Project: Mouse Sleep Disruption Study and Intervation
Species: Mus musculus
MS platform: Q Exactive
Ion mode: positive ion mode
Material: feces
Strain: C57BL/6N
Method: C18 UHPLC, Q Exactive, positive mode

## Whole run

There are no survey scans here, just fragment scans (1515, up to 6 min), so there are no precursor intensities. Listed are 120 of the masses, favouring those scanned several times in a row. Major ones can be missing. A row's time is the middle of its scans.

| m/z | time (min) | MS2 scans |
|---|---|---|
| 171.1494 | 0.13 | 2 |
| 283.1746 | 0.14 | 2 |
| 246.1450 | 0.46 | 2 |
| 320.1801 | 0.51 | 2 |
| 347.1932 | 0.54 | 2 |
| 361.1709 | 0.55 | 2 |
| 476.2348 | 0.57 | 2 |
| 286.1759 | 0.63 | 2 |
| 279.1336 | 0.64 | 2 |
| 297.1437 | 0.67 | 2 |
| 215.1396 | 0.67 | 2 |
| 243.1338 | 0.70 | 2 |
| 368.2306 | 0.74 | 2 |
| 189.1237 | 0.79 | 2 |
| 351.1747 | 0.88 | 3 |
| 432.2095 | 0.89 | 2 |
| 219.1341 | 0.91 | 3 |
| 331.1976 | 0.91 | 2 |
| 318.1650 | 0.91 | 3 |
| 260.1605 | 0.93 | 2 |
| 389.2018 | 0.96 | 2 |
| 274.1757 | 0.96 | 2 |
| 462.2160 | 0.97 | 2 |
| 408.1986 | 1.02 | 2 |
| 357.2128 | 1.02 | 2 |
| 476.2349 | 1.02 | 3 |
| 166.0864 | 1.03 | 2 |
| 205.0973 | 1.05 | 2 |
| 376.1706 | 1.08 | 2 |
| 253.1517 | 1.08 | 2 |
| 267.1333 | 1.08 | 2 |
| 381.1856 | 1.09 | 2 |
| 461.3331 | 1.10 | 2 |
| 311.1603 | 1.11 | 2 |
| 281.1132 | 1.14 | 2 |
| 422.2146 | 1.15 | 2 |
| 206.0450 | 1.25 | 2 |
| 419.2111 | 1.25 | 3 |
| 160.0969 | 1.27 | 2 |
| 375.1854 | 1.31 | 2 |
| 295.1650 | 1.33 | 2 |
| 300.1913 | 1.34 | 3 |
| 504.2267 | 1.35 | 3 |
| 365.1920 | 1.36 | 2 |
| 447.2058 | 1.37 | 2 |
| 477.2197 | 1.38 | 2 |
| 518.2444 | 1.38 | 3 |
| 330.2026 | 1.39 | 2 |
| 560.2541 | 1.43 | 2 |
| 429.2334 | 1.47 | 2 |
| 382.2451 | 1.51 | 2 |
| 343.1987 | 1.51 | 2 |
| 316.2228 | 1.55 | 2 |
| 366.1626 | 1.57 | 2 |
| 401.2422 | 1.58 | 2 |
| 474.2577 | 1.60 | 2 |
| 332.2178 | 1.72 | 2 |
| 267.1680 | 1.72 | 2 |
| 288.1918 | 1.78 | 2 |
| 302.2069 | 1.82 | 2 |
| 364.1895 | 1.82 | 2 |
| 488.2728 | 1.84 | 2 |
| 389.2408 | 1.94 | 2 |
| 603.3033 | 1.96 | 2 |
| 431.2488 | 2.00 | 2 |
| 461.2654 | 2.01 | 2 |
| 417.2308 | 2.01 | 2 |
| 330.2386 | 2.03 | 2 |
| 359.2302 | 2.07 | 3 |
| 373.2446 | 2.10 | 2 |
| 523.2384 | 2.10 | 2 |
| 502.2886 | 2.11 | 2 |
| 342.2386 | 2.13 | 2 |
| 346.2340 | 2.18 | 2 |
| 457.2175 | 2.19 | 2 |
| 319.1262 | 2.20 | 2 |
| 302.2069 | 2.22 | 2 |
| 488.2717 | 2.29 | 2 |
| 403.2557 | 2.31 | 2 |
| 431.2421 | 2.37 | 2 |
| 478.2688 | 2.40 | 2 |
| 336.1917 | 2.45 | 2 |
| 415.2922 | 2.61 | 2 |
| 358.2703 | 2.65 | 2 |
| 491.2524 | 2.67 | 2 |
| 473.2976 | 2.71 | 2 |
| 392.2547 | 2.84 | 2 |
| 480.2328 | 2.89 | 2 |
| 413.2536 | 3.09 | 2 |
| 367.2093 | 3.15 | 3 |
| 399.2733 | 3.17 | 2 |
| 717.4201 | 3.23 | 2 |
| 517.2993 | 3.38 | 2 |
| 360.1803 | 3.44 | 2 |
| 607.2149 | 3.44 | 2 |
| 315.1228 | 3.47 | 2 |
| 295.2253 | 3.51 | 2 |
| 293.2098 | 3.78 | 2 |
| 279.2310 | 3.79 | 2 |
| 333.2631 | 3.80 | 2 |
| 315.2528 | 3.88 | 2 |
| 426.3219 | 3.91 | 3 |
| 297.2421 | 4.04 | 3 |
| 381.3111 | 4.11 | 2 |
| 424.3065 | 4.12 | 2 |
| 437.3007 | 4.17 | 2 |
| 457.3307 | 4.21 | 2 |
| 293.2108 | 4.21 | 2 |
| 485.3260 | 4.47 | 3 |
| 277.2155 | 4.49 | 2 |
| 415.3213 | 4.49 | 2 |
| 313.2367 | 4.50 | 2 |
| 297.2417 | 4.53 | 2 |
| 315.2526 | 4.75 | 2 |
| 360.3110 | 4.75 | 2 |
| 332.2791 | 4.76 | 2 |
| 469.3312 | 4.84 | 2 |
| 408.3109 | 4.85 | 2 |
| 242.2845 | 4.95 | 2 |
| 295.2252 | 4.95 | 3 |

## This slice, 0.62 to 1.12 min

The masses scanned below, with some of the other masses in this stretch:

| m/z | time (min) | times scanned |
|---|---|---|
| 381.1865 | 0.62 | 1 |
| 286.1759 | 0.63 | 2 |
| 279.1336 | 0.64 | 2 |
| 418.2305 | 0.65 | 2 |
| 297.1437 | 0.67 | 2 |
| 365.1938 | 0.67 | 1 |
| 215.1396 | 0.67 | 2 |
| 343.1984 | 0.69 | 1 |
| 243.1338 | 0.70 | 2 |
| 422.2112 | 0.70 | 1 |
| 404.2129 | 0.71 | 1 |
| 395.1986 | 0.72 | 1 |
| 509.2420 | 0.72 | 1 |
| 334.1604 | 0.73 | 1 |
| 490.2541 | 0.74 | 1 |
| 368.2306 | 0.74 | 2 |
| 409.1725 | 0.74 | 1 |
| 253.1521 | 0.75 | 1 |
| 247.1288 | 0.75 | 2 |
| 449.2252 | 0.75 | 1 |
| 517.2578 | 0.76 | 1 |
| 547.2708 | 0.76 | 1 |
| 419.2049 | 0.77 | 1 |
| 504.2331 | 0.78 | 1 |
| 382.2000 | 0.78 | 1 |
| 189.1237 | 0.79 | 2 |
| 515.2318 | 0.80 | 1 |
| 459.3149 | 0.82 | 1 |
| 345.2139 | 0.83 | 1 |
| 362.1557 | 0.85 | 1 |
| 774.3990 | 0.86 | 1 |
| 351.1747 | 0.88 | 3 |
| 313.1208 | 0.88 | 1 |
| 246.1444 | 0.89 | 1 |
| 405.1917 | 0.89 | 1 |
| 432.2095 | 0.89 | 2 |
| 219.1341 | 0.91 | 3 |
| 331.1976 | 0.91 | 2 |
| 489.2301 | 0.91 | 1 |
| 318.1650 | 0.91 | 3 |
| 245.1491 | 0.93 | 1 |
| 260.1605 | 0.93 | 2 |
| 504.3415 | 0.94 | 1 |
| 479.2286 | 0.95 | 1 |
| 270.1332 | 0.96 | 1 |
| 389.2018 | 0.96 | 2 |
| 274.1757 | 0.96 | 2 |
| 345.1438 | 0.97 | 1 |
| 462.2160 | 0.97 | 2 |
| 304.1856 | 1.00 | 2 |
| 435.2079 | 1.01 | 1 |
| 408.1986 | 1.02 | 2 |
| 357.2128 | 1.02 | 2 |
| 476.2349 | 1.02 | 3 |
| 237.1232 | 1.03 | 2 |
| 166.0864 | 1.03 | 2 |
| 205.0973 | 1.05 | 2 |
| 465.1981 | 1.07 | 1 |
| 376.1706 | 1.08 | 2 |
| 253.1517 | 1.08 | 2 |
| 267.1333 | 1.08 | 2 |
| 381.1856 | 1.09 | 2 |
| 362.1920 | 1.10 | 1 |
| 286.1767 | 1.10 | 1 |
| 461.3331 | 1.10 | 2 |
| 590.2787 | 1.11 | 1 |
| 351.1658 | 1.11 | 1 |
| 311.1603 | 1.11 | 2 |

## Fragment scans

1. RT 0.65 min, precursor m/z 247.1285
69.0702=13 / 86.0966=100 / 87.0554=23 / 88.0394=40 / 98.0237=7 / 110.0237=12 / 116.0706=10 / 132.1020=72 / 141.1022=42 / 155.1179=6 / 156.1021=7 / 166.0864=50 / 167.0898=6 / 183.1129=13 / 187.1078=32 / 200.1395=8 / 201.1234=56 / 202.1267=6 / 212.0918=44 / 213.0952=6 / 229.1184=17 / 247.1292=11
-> Level 2: aspartylleucine | C10H18N2O5 | [M+H]+ | CC(C)CC(NC(=O)C(N)CC(=O)O)C(=O)O Isomers are not excluded.
Peaks:
69.0702 C5H9+
86.0966 C5H12N+
87.0554 C3H7N2O+
88.0394 C3H6NO2+
98.0237 C4H4NO2+
110.0237 C5H4NO2+
116.0706 C5H10NO2+
132.1020 C6H14NO2+
141.1022 C7H13N2O+
155.1179 C8H15N2O+ loss of C2H4O4
156.1021 C8H14NO2+ loss of C2H5NO3
166.0864 C9H12NO2+
183.1129 C9H15N2O2+ loss of CH2O2 + H2O
187.1078 C8H15N2O3+ loss of C2H4O2
201.1234 C9H17N2O3+ loss of CH2O2
212.0918 C10H14NO4+ loss of H2O + NH3
229.1184 C10H17N2O4+ loss of H2O
247.1292 precursor

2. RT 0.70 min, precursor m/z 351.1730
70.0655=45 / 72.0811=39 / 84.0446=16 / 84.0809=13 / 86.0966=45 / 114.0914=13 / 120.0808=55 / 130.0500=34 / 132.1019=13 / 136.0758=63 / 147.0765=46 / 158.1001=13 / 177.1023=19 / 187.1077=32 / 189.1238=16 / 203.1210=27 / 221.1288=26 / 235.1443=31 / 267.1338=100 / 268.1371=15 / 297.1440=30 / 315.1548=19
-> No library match. No confident formula. Fragments with one fitting formula: 147.0765 C5H11N2O3+, 130.0500 C5H8NO3+, 86.0966 C5H12N+, 84.0809 C5H10N+, 84.0446 C4H6NO+, 72.0811 C4H10N+, 70.0655 C4H8N+.

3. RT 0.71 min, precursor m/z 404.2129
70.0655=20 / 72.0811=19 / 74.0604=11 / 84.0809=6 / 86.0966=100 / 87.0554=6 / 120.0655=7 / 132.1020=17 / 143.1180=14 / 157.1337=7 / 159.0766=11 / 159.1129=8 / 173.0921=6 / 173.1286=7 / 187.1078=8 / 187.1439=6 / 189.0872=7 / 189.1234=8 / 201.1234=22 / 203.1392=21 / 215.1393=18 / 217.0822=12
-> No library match. No confident formula. Fragments with one fitting formula: 173.0921 C7H13N2O3+, 159.0766 C6H11N2O3+, 87.0554 C3H7N2O+, 86.0966 C5H12N+, 84.0809 C5H10N+, 74.0604 C3H8NO+, 72.0811 C4H10N+, 70.0655 C4H8N+.

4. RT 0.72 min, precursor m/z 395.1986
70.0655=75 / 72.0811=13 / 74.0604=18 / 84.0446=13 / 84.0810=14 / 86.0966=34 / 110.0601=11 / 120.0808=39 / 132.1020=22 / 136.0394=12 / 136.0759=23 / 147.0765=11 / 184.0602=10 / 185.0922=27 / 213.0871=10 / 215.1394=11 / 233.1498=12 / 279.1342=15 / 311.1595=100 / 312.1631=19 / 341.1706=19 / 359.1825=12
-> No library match. Tentative formulas, best first: C20H31N2O4S+ 0.13. Fragments with one fitting formula: 147.0765 C5H11N2O3+, 86.0966 C5H12N+, 84.0810 C5H10N+, 84.0446 C4H6NO+, 74.0604 C3H8NO+, 72.0811 C4H10N+, 70.0655 C4H8N+.

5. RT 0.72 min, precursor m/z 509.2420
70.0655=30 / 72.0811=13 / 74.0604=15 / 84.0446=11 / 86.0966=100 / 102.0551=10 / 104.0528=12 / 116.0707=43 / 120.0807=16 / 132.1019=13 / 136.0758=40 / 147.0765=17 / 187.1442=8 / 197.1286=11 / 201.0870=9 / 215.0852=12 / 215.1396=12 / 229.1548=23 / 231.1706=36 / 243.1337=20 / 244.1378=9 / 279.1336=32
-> Best ion formula, uncertain: C24H37N4O6S+. (p = 0.51).
Peaks:
70.0655 C4H8N+
72.0811 C4H10N+
74.0604 C3H8NO+
84.0446 C4H6NO+
86.0966 C5H12N+
102.0551 C4H8NO2+
104.0528 C4H10NS+
116.0707 C5H10NO2+
132.1019 C6H14NO2+
136.0758 C8H10NO+
147.0765 C5H11N2O3+
187.1442 C9H19N2O2+
197.1286 C10H17N2O2+
201.0870 C8H13N2O4+
215.1396 C10H19N2O3+
229.1548 C11H21N2O3+
231.1706 C11H23N2O3+
243.1337 C11H19N2O4+
279.1336 C14H19N2O4+

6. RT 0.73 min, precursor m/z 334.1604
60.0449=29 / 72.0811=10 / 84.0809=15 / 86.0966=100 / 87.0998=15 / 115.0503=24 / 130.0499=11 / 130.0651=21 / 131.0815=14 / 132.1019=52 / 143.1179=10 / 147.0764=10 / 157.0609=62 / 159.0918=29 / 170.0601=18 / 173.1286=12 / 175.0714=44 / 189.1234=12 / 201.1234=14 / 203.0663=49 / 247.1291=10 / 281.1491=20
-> Likely formula C13H23N3O7 ([M+H]+, ion C13H24N3O7+). (p = 1.00).
Peaks:
60.0449 C2H6NO+
72.0811 C4H10N+
84.0809 C5H10N+
86.0966 C5H12N+
115.0503 C4H7N2O2+
130.0499 C5H8NO3+
130.0651 C9H8N+
131.0815 C5H11N2O2+
132.1019 C6H14NO2+
143.1179 C7H15N2O+
147.0764 C5H11N2O3+
157.0609 C6H9N2O3+
159.0918 C10H11N2+
170.0601 C11H8NO+
173.1286 C8H17N2O2+
175.0714 C6H11N2O4+
189.1234 C8H17N2O3+
201.1234 C9H17N2O3+
203.0663 C7H11N2O5+
247.1291 C10H19N2O5+ loss of C3H5NO2
Ranked candidates for C13H23N3O7 [M+H]+:
Ser-Asp-Leu, CC(C)CC(NC(=O)C(CC(=O)O)NC(=O)C(N)CO)C(=O)O, p=0.06
Ser-Asp-Ile, CCC(C)C(NC(=O)C(CC(=O)O)NC(=O)C(N)CO)C(=O)O, p=0.05
none of these, p=0.89

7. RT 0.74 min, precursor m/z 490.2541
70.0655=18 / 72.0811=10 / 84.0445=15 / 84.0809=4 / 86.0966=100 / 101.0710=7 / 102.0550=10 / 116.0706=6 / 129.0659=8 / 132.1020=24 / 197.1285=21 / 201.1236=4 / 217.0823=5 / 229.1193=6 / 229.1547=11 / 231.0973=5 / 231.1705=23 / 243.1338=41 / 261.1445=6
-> Best ion formula, uncertain: C20H36N5O9+. A better scan would help confirm this. (p = 0.89).
Peaks:
70.0655 C4H8N+
72.0811 C4H10N+
84.0445 C4H6NO+
84.0809 C5H10N+
86.0966 C5H12N+
101.0710 C4H9N2O+
102.0550 C4H8NO2+
116.0706 C5H10NO2+
129.0659 C5H9N2O2+
132.1020 C6H14NO2+
197.1285 C10H17N2O2+
201.1236 C9H17N2O3+
217.0823 C8H13N2O5+
229.1193 C10H17N2O4+
229.1547 C11H21N2O3+
231.0973 C9H15N2O5+
231.1705 C11H23N2O3+
243.1338 C11H19N2O4+
261.1445 C11H21N2O5+

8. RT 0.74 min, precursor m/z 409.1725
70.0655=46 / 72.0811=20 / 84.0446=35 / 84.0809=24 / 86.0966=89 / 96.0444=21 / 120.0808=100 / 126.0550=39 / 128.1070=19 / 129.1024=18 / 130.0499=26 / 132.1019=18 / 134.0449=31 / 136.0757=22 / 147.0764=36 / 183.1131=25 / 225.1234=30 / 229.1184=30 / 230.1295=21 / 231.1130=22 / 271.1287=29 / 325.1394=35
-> Best ion formula, uncertain: C18H25N4O7+. (p = 0.55).
Peaks:
70.0655 C4H8N+
72.0811 C4H10N+
84.0446 C4H6NO+
84.0809 C5H10N+
86.0966 C5H12N+
96.0444 C5H6NO+
126.0550 C6H8NO2+
128.1070 C7H14NO+
129.1024 C6H13N2O+
130.0499 C5H8NO3+
132.1019 C6H14NO2+
134.0449 C4H8NO4+
136.0757 C8H10NO+
147.0764 C5H11N2O3+
183.1131 C9H15N2O2+
225.1234 C11H17N2O3+
229.1184 C10H17N2O4+
230.1295 C13H16N3O+
231.1130 C13H15N2O2+
271.1287 C12H19N2O5+
325.1394 C15H21N2O6+ loss of C3H4N2O
Ranked candidates for C18H24N4O7 [M+H]+:
Asp-Phe-Gln, NC(=O)CCC(NC(=O)C(Cc1ccccc1)NC(=O)C(N)CC(=O)O)C(=O)O, p=0.10
Phe-Asp-Gln, NC(=O)CCC(NC(=O)C(CC(=O)O)NC(=O)C(N)Cc1ccccc1)C(=O)O, p=0.09
Gln-Phe-Asp, NC(=O)CCC(N)C(=O)NC(Cc1ccccc1)C(=O)NC(CC(=O)O)C(=O)O, p=0.04
Phe-Gln-Asp, NC(=O)CCC(NC(=O)C(N)Cc1ccccc1)C(=O)NC(CC(=O)O)C(=O)O, p=0.03
none of these, p=0.74

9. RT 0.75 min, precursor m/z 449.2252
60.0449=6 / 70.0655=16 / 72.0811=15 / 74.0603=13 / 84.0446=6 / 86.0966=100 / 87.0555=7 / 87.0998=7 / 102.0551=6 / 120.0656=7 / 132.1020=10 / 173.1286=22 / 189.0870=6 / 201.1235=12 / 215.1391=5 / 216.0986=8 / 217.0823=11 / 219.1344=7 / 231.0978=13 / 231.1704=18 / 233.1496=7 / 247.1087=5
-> Likely formula C18H32N4O9 ([M+H]+, ion C18H33N4O9+). A better scan would help confirm this. (p = 0.76).
Peaks:
60.0449 C2H6NO+
70.0655 C4H8N+
72.0811 C4H10N+
74.0603 C3H8NO+
84.0446 C4H6NO+
86.0966 C5H12N+
87.0555 C3H7N2O+
102.0551 C4H8NO2+
132.1020 C6H14NO2+
173.1286 C8H17N2O2+
189.0870 C7H13N2O4+
201.1235 C9H17N2O3+
215.1391 C10H19N2O3+
216.0986 C8H14N3O4+
217.0823 C8H13N2O5+
219.1344 C9H19N2O4+
231.0978 C9H15N2O5+
231.1704 C11H23N2O3+
233.1496 C10H21N2O4+

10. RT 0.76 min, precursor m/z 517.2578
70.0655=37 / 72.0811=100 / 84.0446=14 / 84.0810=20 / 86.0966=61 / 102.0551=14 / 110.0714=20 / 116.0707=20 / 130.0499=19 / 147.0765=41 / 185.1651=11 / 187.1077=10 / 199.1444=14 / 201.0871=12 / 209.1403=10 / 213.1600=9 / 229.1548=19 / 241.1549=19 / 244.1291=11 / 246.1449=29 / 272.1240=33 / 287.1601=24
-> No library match. No confident formula. Fragments with one fitting formula: 147.0765 C5H11N2O3+, 130.0499 C5H8NO3+, 116.0707 C5H10NO2+, 102.0551 C4H8NO2+, 86.0966 C5H12N+, 84.0810 C5H10N+, 84.0446 C4H6NO+, 72.0811 C4H10N+, 70.0655 C4H8N+.

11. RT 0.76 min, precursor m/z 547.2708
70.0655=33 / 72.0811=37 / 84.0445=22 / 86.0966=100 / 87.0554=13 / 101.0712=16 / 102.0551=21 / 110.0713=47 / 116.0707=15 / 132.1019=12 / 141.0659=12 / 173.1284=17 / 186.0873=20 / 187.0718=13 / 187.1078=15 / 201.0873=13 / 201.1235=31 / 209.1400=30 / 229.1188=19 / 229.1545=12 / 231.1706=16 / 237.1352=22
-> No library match. No confident formula. Fragments with one fitting formula: 141.0659 C6H9N2O2+, 116.0707 C5H10NO2+, 102.0551 C4H8NO2+, 101.0712 C4H9N2O+, 87.0554 C3H7N2O+, 86.0966 C5H12N+, 84.0445 C4H6NO+, 72.0811 C4H10N+, 70.0655 C4H8N+.

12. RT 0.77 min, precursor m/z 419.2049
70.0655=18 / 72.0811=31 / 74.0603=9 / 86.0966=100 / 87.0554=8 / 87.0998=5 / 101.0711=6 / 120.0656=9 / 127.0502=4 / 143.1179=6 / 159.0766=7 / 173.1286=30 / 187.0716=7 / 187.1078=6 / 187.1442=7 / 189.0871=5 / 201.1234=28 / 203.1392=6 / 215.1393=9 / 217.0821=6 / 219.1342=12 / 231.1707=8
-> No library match. No confident formula. Fragments with one fitting formula: 159.0766 C6H11N2O3+, 101.0711 C4H9N2O+, 87.0554 C3H7N2O+, 86.0966 C5H12N+, 74.0603 C3H8NO+, 72.0811 C4H10N+, 70.0655 C4H8N+.

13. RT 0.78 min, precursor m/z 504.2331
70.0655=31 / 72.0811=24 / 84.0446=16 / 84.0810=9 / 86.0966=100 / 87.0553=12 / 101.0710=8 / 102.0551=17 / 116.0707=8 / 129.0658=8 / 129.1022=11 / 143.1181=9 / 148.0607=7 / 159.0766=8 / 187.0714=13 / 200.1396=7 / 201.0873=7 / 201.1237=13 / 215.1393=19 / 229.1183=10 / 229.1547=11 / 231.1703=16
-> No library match. No confident formula. Fragments with one fitting formula: 159.0766 C6H11N2O3+, 129.0658 C5H9N2O2+, 116.0707 C5H10NO2+, 102.0551 C4H8NO2+, 101.0710 C4H9N2O+, 87.0553 C3H7N2O+, 86.0966 C5H12N+, 84.0810 C5H10N+, 84.0446 C4H6NO+, 72.0811 C4H10N+, 70.0655 C4H8N+.

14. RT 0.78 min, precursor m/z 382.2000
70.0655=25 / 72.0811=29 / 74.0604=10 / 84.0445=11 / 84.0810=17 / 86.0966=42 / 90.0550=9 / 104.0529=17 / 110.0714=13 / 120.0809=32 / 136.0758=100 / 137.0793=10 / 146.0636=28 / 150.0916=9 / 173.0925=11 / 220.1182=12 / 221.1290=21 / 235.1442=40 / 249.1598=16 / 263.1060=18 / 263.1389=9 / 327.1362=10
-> Best ion formula, uncertain: C18H28N3O6+. A better scan would help confirm this. (p = 0.67).
Peaks:
70.0655 C4H8N+
72.0811 C4H10N+
74.0604 C3H8NO+
84.0445 C4H6NO+
84.0810 C5H10N+
86.0966 C5H12N+
90.0550 C3H8NO2+
110.0714 C5H8N3+
136.0758 C8H10NO+
150.0916 C9H12NO+
173.0925 C7H13N2O3+
220.1182 C9H18NO5+
221.1290 C12H17N2O2+
235.1442 C13H19N2O2+
249.1598 C14H21N2O2+
263.1060 C16H13N3O+•
263.1389 C14H19N2O3+

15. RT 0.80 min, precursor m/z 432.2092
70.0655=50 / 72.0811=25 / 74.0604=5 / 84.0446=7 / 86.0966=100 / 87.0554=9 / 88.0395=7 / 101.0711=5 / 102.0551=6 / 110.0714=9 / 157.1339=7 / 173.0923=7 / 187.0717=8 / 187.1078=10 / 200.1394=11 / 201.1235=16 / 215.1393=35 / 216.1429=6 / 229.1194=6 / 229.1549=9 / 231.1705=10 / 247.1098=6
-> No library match. Tentative formulas, best first: C17H30N5O8+ 0.15. Fragments with one fitting formula: 157.1339 C8H17N2O+, 102.0551 C4H8NO2+, 101.0711 C4H9N2O+, 88.0395 C3H6NO2+, 87.0554 C3H7N2O+, 86.0966 C5H12N+, 84.0446 C4H6NO+, 74.0604 C3H8NO+, 72.0811 C4H10N+, 70.0655 C4H8N+.

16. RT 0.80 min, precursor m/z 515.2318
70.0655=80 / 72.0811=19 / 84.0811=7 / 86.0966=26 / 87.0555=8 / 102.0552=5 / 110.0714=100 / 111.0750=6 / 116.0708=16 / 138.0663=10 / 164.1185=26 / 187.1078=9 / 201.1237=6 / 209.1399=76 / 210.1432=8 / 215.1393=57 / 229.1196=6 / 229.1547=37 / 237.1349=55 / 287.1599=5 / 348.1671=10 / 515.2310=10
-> Comes out with scan 1, and together they fit one molecule, C10H18N2O5, as [M+H]+ there and [2M+Na]+ here. From this scan alone: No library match. No confident formula. Fragments with one fitting formula: 116.0708 C5H10NO2+, 102.0552 C4H8NO2+, 87.0555 C3H7N2O+, 86.0966 C5H12N+, 84.0811 C5H10N+, 72.0811 C4H10N+, 70.0655 C4H8N+.

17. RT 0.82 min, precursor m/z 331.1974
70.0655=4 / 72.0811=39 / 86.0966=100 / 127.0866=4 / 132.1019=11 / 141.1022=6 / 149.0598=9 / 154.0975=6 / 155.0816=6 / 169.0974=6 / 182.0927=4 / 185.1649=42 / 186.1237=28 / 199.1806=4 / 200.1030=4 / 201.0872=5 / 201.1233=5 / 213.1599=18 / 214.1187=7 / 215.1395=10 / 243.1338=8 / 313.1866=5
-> [M+H]+ of C14H26N4O5; a weak lead is Asn-Val-Val, CC(C)C(NC(=O)C(NC(=O)C(N)CC(N)=O)C(C)C)C(=O)O or something close to it. (p = 0.52). Class: Polypeptides.
Peaks:
70.0655 C4H8N+
72.0811 C4H10N+
86.0966 C5H12N+
127.0866 C6H11N2O+
132.1019 C6H14NO2+
141.1022 C7H13N2O+
149.0598 C9H9O2+
154.0975 C7H12N3O+
155.0816 C7H11N2O2+
169.0974 C8H13N2O2+
182.0927 C8H12N3O2+
185.1649 C10H21N2O+
186.1237 C8H16N3O2+
199.1806 C11H23N2O+
200.1030 C8H14N3O3+
201.0872 C8H13N2O4+
201.1233 C9H17N2O3+
213.1599 C11H21N2O2+
214.1187 C9H16N3O3+
215.1395 C10H19N2O3+
243.1338 C11H19N2O4+ loss of C3H8N2O
313.1866 C14H25N4O4+ loss of H2O
Ranked candidates for C14H26N4O5 [M+H]+:
Asn-Val-Val, CC(C)C(NC(=O)C(NC(=O)C(N)CC(N)=O)C(C)C)C(=O)O, p=0.37
none of these, p=0.63

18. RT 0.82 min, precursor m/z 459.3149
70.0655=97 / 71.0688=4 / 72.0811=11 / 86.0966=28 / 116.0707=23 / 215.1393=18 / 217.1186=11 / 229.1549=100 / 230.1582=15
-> Best ion formula, uncertain: C22H43N4O6+. The call may need more than this one scan. (p = 0.66).
Peaks:
70.0655 C4H8N+
72.0811 C4H10N+
86.0966 C5H12N+
116.0707 C5H10NO2+
215.1393 C10H19N2O3+
217.1186 C9H17N2O4+
229.1549 C11H21N2O3+

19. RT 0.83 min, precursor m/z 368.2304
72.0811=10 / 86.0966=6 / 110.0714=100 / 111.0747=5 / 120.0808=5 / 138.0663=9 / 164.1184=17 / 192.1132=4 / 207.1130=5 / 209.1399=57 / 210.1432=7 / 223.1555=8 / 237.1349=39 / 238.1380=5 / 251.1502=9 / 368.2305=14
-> Likely formula C17H29N5O4 ([M+H]+, ion C17H30N5O4+). (p = 0.99).
Peaks:
72.0811 C4H10N+
86.0966 C5H12N+
110.0714 C5H8N3+
138.0663 C6H8N3O+
164.1184 C9H14N3+
192.1132 C10H14N3O+
207.1130 C11H15N2O2+
209.1399 C10H17N4O+
223.1555 C11H19N4O+
237.1349 C11H17N4O2+
251.1502 C12H19N4O2+
368.2305 precursor
Ranked candidates for C17H29N5O4 [M+H]+:
CCC(C)C(NC(=O)C(NC(=O)C(N)Cc1cnc[nH]1)C(C)C)C(=O)O, p=0.17
CC(C)CC(NC(=O)C(NC(=O)C(N)Cc1cnc[nH]1)C(C)C)C(=O)O, p=0.06
none of these, p=0.77

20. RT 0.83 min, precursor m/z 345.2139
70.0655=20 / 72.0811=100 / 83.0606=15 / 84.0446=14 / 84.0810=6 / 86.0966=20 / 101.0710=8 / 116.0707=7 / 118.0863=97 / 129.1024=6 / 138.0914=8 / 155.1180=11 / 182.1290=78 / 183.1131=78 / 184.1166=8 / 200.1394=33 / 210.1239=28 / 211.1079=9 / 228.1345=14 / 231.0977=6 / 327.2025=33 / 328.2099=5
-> [M+H]+ of C15H28N4O5; a weak lead is Gln-Val-Val, CC(C)C(NC(=O)C(NC(=O)C(N)CCC(N)=O)C(C)C)C(=O)O or something close to it. (p = 0.51).
Peaks:
70.0655 C4H8N+
72.0811 C4H10N+
83.0606 C4H7N2+
84.0446 C4H6NO+
84.0810 C5H10N+
86.0966 C5H12N+
101.0710 C4H9N2O+
116.0707 C5H10NO2+
118.0863 C5H12NO2+
129.1024 C6H13N2O+
138.0914 C8H12NO+
155.1180 C8H15N2O+
182.1290 C9H16N3O+
183.1131 C9H15N2O2+
200.1394 C9H18N3O2+
210.1239 C10H16N3O2+
211.1079 C10H15N2O3+
228.1345 C10H18N3O3+
231.0977 C9H15N2O5+
327.2025 C15H27N4O4+ loss of H2O
Ranked candidates for C15H28N4O5 [M+H]+:
Gln-Val-Val, CC(C)C(NC(=O)C(NC(=O)C(N)CCC(N)=O)C(C)C)C(=O)O, p=0.39
none of these, p=0.61

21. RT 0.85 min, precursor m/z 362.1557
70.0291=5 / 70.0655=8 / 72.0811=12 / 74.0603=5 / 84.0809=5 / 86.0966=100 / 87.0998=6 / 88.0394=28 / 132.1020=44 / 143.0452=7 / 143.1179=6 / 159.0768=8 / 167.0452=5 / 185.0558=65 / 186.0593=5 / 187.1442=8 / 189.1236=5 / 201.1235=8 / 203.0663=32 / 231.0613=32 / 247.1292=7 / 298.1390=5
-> Likely formula C14H23N3O8 ([M+H]+, ion C14H24N3O8+). (p = 0.99). Class: Polypeptides.
Peaks:
70.0291 C3H4NO+
70.0655 C4H8N+
72.0811 C4H10N+
74.0603 C3H8NO+
84.0809 C5H10N+
86.0966 C5H12N+
88.0394 C3H6NO2+
132.1020 C6H14NO2+
143.0452 C5H7N2O3+
143.1179 C7H15N2O+
159.0768 C6H11N2O3+
167.0452 C7H7N2O3+
185.0558 C7H9N2O4+
187.1442 C9H19N2O2+
189.1236 C8H17N2O3+
201.1235 C9H17N2O3+
203.0663 C7H11N2O5+
231.0613 C8H11N2O6+
247.1292 C10H19N2O5+
298.1390 C13H20N3O5+ loss of CH2O2 + H2O
Ranked candidates for C14H23N3O8 [M+H]+:
Asp-Asp-Leu, CC(C)CC(NC(=O)C(CC(=O)O)NC(=O)C(N)CC(=O)O)C(=O)O, p=0.06
Asp-Asp-Ile, CCC(C)C(NC(=O)C(CC(=O)O)NC(=O)C(N)CC(=O)O)C(=O)O, p=0.05
none of these, p=0.89

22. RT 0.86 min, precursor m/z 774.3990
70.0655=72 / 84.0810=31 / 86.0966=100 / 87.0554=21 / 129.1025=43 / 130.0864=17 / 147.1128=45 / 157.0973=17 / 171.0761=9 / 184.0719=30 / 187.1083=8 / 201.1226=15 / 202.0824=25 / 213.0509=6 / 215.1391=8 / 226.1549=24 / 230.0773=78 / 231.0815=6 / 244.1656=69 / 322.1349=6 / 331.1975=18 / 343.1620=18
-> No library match. No confident formula. Fragments with one fitting formula: 171.0761 C7H11N2O3+, 147.1128 C6H15N2O2+, 129.1025 C6H13N2O+, 87.0554 C3H7N2O+, 86.0966 C5H12N+, 84.0810 C5H10N+, 70.0655 C4H8N+.

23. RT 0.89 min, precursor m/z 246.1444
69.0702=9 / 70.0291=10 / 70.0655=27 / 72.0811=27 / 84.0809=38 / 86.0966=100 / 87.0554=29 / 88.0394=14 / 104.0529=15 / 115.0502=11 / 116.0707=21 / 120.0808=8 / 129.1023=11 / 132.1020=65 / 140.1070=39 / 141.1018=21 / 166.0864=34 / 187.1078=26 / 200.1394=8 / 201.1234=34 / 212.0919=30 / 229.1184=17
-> Composition C10H20N3O4+; not identified further. (p = 1.00). Class: Carboxylic acids and derivatives.
Peaks:
69.0702 C5H9+
70.0291 C3H4NO+
70.0655 C4H8N+
72.0811 C4H10N+
84.0809 C5H10N+
86.0966 C5H12N+
87.0554 C3H7N2O+
88.0394 C3H6NO2+
115.0502 C4H7N2O2+
116.0707 C5H10NO2+
129.1023 C6H13N2O+
132.1020 C6H14NO2+
140.1070 C8H14NO+
141.1018 C7H13N2O+
166.0864 C9H12NO2+
187.1078 C8H15N2O3+ loss of C2H5NO
200.1394 C9H18N3O2+ loss of CH2O2
201.1234 C9H17N2O3+ loss of CH3NO
229.1184 C10H17N2O4+ loss of NH3

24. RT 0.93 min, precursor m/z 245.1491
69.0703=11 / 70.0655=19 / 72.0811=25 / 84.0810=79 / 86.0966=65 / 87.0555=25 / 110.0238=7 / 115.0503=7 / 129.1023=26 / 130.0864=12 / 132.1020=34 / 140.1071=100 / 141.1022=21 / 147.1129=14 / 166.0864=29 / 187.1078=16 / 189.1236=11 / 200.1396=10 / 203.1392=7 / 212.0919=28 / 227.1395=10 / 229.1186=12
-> Likely formula C11H20N2O4 ([M+H]+, ion C11H21N2O4+). (p = 0.97).
Peaks:
69.0703 C5H9+
70.0655 C4H8N+
72.0811 C4H10N+
84.0810 C5H10N+
86.0966 C5H12N+
87.0555 C3H7N2O+
110.0238 C5H4NO2+
115.0503 C4H7N2O2+
129.1023 C6H13N2O+
130.0864 C6H12NO2+
132.1020 C6H14NO2+
140.1071 C8H14NO+
141.1022 C7H13N2O+
147.1129 C6H15N2O2+ loss of C5H6O2
166.0864 C9H12NO2+
187.1078 C8H15N2O3+ loss of C3H6O
189.1236 C8H17N2O3+ loss of C3H4O
203.1392 C9H19N2O3+ loss of C2H2O
227.1395 C11H19N2O3+ loss of H2O
229.1186 C10H17N2O4+ loss of CH4
Ranked candidates for C11H20N2O4 [M+H]+:
2-acetamido-6-(propanoylamino)hexanoic acid, CCC(=O)NCCCCC(NC(C)=O)C(=O)O (in silico), p=0.15
CCC(=O)NC(CCCCNC(C)=O)C(=O)O (in silico), p=0.03
none of these, p=0.82

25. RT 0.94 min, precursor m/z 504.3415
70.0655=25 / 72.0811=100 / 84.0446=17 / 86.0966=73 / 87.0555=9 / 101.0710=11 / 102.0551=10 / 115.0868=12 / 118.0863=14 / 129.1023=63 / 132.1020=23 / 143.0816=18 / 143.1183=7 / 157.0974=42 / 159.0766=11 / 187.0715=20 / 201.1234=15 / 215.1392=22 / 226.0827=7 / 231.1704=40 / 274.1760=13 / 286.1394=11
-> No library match. No confident formula. Fragments with one fitting formula: 159.0766 C6H11N2O3+, 143.1183 C7H15N2O+, 143.0816 C6H11N2O2+, 118.0863 C5H12NO2+, 115.0868 C5H11N2O+, 102.0551 C4H8NO2+, 101.0710 C4H9N2O+, 87.0555 C3H7N2O+, 86.0966 C5H12N+, 84.0446 C4H6NO+, 72.0811 C4H10N+, 70.0655 C4H8N+.

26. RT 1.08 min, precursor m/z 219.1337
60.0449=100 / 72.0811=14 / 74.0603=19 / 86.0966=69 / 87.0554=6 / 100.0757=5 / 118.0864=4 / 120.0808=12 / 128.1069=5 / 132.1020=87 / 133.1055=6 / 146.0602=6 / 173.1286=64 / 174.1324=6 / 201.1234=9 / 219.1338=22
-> Likely formula C9H18N2O4 ([M+H]+, ion C9H19N2O4+). (p = 0.98). Class: Carboxylic acids and derivatives.
Peaks:
60.0449 C2H6NO+
72.0811 C4H10N+
74.0603 C3H8NO+
86.0966 C5H12N+
87.0554 C3H7N2O+
100.0757 C5H10NO+
118.0864 C5H12NO2+
128.1069 C7H14NO+ loss of C2H5NO3
132.1020 C6H14NO2+ loss of C3H5NO2
173.1286 C8H17N2O2+ loss of CH2O2
201.1234 C9H17N2O3+ loss of H2O
219.1338 precursor

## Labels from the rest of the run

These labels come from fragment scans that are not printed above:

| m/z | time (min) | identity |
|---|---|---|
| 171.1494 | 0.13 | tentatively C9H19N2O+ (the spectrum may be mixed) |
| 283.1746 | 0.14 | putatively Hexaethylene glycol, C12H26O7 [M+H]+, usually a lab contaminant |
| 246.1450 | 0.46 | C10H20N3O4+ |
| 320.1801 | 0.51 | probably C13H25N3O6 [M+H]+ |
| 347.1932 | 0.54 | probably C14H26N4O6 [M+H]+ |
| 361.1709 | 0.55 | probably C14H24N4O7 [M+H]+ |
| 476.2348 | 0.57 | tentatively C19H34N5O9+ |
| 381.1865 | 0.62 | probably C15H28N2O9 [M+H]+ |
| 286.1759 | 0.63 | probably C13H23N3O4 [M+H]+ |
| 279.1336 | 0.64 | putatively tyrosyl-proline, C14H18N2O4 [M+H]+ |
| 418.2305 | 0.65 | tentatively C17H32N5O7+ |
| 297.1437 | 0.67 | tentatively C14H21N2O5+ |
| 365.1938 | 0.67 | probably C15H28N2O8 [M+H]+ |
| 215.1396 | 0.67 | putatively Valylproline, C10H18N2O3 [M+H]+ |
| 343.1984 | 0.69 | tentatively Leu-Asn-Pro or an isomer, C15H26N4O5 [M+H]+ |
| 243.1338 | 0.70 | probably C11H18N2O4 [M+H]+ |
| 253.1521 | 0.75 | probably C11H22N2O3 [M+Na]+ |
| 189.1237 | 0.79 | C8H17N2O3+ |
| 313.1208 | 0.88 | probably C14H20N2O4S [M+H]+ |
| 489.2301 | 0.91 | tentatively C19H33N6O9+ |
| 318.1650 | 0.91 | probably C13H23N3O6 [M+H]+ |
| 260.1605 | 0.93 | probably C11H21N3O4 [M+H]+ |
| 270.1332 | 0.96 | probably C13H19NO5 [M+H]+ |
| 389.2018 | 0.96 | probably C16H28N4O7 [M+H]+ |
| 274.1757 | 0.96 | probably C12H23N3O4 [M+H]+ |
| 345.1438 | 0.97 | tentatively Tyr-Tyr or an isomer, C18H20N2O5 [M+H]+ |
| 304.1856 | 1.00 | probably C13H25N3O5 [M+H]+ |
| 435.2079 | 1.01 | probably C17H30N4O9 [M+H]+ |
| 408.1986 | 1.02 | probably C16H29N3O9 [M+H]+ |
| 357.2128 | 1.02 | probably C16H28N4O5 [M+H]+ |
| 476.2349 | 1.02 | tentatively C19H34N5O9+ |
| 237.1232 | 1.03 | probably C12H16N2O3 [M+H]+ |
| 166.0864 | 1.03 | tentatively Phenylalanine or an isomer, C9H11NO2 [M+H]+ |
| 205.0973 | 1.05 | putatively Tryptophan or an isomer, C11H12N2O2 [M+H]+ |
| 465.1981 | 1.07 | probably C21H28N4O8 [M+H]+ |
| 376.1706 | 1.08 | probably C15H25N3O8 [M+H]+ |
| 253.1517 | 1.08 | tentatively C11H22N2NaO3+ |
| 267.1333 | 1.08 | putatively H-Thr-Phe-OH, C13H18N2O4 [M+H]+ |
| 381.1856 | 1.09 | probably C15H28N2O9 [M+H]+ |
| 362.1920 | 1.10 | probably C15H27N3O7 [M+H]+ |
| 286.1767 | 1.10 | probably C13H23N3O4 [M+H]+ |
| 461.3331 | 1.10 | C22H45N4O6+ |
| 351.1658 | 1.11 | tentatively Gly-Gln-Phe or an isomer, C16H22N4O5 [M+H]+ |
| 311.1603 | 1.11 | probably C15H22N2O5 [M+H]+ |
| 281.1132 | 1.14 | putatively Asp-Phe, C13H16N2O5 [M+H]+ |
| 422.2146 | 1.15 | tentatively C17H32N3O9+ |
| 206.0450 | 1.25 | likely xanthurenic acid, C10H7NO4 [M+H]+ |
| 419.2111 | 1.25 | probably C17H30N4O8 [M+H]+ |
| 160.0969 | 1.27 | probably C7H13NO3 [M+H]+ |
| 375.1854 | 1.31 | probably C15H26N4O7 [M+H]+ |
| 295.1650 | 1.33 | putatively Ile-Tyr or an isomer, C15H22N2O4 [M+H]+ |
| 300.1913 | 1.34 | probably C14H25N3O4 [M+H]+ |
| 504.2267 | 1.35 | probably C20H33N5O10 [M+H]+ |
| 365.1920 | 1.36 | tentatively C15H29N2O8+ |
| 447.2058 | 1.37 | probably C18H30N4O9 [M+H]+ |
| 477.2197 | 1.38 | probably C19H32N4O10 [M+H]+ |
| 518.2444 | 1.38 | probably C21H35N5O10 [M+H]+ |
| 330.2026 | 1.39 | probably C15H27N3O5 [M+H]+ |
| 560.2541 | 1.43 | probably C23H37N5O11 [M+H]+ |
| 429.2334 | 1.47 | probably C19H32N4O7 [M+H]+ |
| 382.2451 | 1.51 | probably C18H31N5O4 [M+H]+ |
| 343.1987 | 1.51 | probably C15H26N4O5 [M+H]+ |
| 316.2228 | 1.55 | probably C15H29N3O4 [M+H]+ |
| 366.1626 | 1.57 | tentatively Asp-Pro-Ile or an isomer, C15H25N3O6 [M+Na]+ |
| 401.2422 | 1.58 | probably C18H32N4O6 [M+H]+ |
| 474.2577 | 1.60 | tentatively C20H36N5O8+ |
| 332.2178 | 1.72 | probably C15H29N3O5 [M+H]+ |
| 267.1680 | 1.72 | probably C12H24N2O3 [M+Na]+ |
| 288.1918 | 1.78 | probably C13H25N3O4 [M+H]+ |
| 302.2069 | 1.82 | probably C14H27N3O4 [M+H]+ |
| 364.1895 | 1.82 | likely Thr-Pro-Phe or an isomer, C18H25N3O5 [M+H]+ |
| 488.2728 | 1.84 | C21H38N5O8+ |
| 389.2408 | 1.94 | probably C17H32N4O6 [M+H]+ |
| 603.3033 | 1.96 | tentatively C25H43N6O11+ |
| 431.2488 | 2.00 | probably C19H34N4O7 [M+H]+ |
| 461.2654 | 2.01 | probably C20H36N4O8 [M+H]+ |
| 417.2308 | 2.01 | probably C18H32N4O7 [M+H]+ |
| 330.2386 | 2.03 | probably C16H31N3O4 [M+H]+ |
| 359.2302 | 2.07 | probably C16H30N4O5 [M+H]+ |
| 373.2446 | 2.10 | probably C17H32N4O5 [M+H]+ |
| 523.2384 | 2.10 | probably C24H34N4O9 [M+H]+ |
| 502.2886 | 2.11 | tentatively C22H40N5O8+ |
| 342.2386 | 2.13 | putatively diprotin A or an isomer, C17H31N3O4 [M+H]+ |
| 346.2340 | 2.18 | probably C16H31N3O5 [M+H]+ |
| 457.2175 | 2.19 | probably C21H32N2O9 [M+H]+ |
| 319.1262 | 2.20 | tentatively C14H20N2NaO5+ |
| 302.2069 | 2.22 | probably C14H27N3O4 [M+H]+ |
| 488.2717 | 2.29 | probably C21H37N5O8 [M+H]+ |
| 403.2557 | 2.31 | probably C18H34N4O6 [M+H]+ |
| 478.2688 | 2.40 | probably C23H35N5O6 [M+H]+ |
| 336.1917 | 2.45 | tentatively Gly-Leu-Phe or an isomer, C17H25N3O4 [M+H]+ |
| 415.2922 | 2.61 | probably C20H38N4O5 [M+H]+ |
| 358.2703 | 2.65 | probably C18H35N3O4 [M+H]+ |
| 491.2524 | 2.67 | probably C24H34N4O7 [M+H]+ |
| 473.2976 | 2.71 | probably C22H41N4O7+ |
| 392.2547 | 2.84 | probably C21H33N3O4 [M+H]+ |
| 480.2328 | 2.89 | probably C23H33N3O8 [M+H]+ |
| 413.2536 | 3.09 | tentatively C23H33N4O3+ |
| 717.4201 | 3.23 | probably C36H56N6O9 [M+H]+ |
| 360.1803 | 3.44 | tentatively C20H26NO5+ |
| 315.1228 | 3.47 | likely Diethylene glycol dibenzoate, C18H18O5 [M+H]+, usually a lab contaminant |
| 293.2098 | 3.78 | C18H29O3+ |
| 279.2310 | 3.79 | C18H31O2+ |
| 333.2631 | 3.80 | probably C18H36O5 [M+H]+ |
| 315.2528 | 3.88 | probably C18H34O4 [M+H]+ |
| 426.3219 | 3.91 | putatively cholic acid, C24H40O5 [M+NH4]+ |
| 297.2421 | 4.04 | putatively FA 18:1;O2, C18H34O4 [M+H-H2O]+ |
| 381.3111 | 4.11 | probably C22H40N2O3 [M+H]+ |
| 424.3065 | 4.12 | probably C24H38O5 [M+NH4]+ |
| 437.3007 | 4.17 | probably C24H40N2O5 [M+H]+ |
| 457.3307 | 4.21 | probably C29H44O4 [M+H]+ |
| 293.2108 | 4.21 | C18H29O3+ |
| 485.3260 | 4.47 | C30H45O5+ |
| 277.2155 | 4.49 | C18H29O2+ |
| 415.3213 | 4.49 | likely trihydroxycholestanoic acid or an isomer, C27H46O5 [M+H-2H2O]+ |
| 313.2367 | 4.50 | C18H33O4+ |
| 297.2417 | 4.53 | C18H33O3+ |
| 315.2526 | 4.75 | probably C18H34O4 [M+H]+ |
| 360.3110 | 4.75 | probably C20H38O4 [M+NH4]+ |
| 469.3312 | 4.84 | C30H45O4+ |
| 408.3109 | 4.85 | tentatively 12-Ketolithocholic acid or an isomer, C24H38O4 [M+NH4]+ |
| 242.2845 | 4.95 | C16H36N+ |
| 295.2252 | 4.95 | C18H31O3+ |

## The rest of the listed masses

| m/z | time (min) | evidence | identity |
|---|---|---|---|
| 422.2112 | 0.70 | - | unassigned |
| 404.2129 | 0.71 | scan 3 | unassigned |
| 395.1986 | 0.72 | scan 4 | unassigned |
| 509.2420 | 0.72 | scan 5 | tentatively C24H37N4O6S+ |
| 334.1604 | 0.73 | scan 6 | probably C13H23N3O7 [M+H]+ |
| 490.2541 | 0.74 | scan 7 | tentatively C20H36N5O9+ |
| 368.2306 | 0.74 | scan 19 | probably C17H29N5O4 [M+H]+ |
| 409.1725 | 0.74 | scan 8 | tentatively C18H25N4O7+ |
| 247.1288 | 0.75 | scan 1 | putatively aspartylleucine or an isomer, C10H18N2O5 [M+H]+ |
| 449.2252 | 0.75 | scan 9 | probably C18H32N4O9 [M+H]+ |
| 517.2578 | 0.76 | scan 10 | unassigned |
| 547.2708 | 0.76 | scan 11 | unassigned |
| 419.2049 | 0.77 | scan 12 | unassigned |
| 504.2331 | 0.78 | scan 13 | unassigned |
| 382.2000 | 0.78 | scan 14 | tentatively C18H28N3O6+ |
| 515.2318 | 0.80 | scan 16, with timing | probably [2M+Na]+ of the molecule that gives 247.1288 (putatively aspartylleucine or an isomer) |
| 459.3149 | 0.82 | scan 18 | tentatively C22H43N4O6+ |
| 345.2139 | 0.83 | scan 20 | tentatively Gln-Val-Val or an isomer, C15H28N4O5 [M+H]+ |
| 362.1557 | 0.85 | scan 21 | probably C14H23N3O8 [M+H]+ |
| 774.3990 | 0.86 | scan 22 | unassigned |
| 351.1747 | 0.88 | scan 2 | unassigned |
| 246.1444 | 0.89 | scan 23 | C10H20N3O4+ |
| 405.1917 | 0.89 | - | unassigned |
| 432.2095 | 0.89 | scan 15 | unassigned |
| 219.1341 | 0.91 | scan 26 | probably C9H18N2O4 [M+H]+ |
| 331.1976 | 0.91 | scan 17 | tentatively Asn-Val-Val or an isomer, C14H26N4O5 [M+H]+ |
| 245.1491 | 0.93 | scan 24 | probably C11H20N2O4 [M+H]+ |
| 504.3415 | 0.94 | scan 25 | unassigned |
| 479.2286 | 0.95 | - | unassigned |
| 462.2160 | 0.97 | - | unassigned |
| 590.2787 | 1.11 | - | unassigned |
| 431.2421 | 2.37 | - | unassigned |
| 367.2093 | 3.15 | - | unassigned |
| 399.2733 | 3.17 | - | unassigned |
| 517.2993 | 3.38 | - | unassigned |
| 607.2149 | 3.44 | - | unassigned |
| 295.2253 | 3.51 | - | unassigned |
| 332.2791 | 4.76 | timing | probably [M+NH4]+ of the molecule that gives 315.2526 (C18H34O4) |

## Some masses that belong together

- At 0.75 min, 2 masses probably come from one molecule, putatively aspartylleucine or an isomer (C10H18N2O5): 247.1288 [M+H]+ and 515.2318 [2M+Na]+.
- At 4.75 min, 2 masses probably come from one molecule, C18H34O4: 315.2526 [M+H]+ and 332.2791 [M+NH4]+.